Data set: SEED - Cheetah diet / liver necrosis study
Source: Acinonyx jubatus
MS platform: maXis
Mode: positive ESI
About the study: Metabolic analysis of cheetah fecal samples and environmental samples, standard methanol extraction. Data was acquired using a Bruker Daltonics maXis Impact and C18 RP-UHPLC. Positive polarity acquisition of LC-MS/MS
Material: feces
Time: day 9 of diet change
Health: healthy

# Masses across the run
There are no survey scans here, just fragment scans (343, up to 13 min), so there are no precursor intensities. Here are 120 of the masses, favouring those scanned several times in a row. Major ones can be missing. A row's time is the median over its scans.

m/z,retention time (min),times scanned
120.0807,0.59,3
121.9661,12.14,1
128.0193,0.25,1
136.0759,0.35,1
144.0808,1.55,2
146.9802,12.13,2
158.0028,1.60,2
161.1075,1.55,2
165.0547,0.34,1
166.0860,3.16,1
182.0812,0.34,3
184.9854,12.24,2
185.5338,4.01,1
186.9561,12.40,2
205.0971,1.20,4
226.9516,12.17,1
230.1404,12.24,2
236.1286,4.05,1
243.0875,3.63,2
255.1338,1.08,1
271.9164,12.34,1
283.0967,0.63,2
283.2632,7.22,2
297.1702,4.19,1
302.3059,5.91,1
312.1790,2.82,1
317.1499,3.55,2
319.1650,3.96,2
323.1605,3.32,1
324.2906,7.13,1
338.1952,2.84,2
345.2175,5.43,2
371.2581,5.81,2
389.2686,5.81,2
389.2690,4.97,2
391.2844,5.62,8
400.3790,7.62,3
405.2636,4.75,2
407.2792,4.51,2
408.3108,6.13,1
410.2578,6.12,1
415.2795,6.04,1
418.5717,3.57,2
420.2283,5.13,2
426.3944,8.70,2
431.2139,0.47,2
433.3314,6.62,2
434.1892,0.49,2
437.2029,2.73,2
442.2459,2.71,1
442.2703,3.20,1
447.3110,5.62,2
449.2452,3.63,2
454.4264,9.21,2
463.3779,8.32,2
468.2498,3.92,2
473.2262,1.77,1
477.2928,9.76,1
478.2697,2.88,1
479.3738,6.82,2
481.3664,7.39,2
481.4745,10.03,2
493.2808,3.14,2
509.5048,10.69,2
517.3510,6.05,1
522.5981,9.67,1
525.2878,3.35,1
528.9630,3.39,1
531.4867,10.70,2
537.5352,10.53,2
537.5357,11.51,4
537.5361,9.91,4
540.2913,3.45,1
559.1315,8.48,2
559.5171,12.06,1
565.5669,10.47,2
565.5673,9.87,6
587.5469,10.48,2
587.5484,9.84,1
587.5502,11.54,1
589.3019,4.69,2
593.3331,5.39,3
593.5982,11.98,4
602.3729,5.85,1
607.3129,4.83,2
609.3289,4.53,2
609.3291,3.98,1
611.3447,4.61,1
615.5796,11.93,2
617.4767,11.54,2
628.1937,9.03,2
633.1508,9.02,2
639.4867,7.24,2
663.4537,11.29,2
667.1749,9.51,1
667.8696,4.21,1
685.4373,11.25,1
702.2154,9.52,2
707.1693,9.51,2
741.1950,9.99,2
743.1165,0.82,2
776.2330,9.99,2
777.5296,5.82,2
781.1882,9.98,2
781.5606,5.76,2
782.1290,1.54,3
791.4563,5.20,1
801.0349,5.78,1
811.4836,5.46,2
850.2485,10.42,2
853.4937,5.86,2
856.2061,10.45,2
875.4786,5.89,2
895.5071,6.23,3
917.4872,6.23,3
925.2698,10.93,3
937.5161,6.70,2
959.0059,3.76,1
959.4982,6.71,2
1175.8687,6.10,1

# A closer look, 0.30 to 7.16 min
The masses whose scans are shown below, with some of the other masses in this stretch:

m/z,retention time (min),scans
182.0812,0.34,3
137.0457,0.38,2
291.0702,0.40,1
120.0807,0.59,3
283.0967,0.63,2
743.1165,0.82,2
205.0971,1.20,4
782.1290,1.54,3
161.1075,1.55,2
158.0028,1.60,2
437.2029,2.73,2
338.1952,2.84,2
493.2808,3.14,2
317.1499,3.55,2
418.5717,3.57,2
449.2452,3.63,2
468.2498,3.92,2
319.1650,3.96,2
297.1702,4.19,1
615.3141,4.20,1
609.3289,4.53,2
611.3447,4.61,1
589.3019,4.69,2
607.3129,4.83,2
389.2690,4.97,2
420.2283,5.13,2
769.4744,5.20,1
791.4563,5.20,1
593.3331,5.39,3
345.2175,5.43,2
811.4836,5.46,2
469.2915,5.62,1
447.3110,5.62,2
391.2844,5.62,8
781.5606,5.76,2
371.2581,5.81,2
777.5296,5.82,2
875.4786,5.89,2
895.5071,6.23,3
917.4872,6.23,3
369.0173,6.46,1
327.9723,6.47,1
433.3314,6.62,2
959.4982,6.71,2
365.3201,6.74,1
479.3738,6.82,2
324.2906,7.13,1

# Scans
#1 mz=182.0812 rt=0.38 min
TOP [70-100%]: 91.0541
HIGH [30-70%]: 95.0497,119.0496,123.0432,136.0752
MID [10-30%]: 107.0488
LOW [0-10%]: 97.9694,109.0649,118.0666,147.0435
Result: Level 2: Tyrosine | C9H11NO3 | [M+H]+ | NC(Cc1ccc(O)cc1)C(=O)O

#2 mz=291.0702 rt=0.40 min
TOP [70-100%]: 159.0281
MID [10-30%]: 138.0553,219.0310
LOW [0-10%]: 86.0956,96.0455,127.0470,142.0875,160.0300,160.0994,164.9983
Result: Losses from the precursor: C5H8O4 to 159.0281. Likely Inosine, O=c1nc[nH]c2c1ncn2C1OC(CO)C(O)C1O (C10H12N4O5, [M+Na]+). Class: Purine nucleosides. Another ion of the same compound would help confirm this.

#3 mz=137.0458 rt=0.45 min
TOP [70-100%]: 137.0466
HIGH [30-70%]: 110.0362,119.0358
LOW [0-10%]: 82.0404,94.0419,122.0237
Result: Likely formula C5H4N4O ([M+H]+, ion C5H5N4O+).
Structure candidates for C5H4N4O [M+H]+, most likely first: Hypoxanthine, Oc1ncnc2nc[nH]c12 0.32 | Allopurinol, Oc1ncnc2n[nH]cc12 0.09 | 3-hydroxyimidazo[4,5-b]pyrazine, On1cnc2nccnc21 0.04 | none of these 0.55

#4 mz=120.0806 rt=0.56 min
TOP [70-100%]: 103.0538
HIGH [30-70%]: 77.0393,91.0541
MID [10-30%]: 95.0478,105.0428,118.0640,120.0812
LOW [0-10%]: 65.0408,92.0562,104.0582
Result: Ion formula C8H10N+; adduct and structure open.

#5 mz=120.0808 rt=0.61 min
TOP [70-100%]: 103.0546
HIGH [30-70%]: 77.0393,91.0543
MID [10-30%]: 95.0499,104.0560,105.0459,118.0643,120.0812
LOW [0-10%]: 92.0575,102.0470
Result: Ion formula C8H10N+; adduct and structure open.

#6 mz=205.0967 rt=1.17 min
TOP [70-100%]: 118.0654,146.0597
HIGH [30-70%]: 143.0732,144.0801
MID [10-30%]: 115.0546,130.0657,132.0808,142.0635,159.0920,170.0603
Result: [M+H]+, C11H12N2O2, NC(Cc1c[nH]c2ccccc12)C(=O)O, Tryptophan [level 2]

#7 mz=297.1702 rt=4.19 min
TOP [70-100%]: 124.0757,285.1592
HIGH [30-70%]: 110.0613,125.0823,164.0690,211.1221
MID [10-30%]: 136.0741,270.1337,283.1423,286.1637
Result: Small ions: 125.0823 C5H9N4+, 124.0757 C7H10NO+. Formula: undetermined. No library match.

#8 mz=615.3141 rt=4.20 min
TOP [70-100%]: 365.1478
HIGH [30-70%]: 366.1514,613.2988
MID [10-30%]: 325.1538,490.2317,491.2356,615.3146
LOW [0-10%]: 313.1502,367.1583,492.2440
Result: Tentatively Urobilinogen, CCC1=C(C)C(Cc2[nH]c(Cc3[nH]c(CC4NC(=O)C(C)=C4CC)c(C)c3CCC(=O)O)c(CCC(=O)O)c2C)NC1=O (C33H44N4O6, [M+Na]+).
Structure candidates for C33H44N4O6 [M+Na]+, most likely first: Urobilinogen, CCC1=C(C)C(Cc2[nH]c(Cc3[nH]c(CC4NC(=O)C(C)=C4CC)c(C)c3CCC(=O)O)c(CCC(=O)O)c2C)NC1=O 0.60 | CCC1=C(C)C(Cc2[nH]c(Cc3[nH]c(CC4NC(=O)C(CC)=C4C)c(C)c3CCC(=O)O)c(CCC(=O)O)c2C)NC1=O 0.05 | none of these 0.35

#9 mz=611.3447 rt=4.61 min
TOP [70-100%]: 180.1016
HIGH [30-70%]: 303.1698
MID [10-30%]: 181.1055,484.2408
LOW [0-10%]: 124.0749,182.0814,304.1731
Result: Likely formula C33H46N4O7 ([M+H]+, ion C33H47N4O7+). Class: Tetrapyrroles and derivatives.

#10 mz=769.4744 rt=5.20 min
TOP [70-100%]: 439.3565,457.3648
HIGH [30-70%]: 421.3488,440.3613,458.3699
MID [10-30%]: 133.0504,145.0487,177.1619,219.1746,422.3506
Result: Small ions: 133.0504 C6H5N4+. Formula: undetermined. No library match.

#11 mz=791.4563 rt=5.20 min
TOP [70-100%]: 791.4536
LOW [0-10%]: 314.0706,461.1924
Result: Ion formula C41H68NaO13+; adduct and structure open. Another ion of the same compound would help confirm this.

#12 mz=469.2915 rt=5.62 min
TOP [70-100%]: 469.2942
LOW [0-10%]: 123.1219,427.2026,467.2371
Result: Ion formula C27H42NaO5+; adduct and structure open. Another ion of the same compound would help confirm this.

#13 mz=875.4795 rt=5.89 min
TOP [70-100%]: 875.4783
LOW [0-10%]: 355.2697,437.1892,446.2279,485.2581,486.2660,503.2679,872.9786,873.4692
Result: Likely formula C45H72O15 ([M+Na]+, ion C45H72NaO15+). Another ion of the same compound would help confirm this.

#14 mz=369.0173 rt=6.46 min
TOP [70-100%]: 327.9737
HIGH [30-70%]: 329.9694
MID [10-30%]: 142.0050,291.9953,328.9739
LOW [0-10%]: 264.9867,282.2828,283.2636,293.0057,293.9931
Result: Reads as inorganic or metal-containing ion.

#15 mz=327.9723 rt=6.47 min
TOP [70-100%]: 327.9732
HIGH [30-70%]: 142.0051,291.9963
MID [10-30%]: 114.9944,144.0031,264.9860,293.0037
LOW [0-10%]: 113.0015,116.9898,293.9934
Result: Losses from the precursor: HCl to 291.9963. Likely formula C9H5Cl2F6NO ([M+H]+, ion C9H6Cl2F6NO+).
Structure candidates for C9H5Cl2F6NO [M+H]+, most likely first: 2,5-dichloro-4-(1,1,2,3,3,3-hexafluoropropoxy)aniline, Nc1cc(Cl)c(OC(F)(F)C(F)C(F)(F)F)cc1Cl 0.48 | Nc1c(Cl)cc(OC(F)(F)C(F)C(F)(F)F)cc1Cl (in silico) 0.03 | none of these 0.49

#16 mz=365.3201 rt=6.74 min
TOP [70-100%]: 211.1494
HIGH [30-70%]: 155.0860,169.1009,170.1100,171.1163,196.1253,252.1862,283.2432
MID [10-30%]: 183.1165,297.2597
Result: Ion formula probably C27H41+.
Structure candidates, most likely first: Cc1cc2c(c3c1C(C(C)CCCC(C)C)CC3)CCC1CC(O)CCC21C as [M+H-H2O]+ 0.09 | Cc1c2c(cc3c1CCC1(C)C3CCC1C(C)CCCC(C)C)C=CCC2 as [M+H]+ 0.05 | none of these 0.86

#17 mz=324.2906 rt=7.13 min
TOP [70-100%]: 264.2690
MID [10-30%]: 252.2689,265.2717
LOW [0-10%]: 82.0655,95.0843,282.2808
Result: Losses from the precursor: C2H4O2 to 264.2690. Likely the lipid Cer 20:1;O2 (C20H39NO3, [M+H-H2O]+).

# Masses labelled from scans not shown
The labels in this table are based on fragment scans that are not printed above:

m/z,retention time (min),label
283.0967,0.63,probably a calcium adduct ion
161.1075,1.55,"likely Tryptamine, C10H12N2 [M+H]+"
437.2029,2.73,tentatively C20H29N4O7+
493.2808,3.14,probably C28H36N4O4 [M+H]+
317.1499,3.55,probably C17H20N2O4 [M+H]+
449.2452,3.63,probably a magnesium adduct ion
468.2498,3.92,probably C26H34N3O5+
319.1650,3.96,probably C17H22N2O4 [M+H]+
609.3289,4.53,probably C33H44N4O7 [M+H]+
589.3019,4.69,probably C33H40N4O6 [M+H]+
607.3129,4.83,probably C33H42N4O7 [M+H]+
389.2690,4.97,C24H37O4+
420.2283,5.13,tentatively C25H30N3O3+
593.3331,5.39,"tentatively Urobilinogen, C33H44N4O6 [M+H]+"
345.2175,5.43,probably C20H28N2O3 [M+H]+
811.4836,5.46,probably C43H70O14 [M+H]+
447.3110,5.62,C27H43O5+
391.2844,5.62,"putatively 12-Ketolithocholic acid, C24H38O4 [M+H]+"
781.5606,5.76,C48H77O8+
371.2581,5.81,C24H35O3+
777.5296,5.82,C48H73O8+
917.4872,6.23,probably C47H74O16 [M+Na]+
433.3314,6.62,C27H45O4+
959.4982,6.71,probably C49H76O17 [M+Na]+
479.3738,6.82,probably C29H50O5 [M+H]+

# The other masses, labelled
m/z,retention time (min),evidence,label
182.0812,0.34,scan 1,"putatively Tyrosine, C9H11NO3 [M+H]+"
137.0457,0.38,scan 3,probably C5H4N4O [M+H]+
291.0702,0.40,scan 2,"likely Inosine, C10H12N4O5 [M+Na]+"
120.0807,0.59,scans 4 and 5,C8H10N+
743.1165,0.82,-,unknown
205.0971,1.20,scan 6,"putatively Tryptophan, C11H12N2O2 [M+H]+"
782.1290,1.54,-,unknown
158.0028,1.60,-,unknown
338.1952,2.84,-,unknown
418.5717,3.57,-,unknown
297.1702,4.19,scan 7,unknown
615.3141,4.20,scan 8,"tentatively Urobilinogen, C33H44N4O6 [M+Na]+"
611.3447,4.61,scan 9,probably C33H46N4O7 [M+H]+
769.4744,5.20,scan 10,unknown
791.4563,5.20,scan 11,probably C41H68NaO13+
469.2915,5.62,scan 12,probably C27H42NaO5+
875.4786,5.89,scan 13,probably C45H72O15 [M+Na]+
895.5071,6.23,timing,probably [M+H]+ of the molecule that gives 917.4872 (C47H74O16)
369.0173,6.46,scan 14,probably an inorganic or metal-containing ion
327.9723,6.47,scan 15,probably C9H5Cl2F6NO [M+H]+
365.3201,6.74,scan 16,tentatively C27H41+
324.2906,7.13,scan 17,"likely Cer 20:1;O2, C20H39NO3 [M+H-H2O]+"

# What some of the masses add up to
- At 6.23 min, 2 masses probably come from one molecule, C47H74O16: 917.4872 [M+Na]+ and 895.5071 [M+H]+.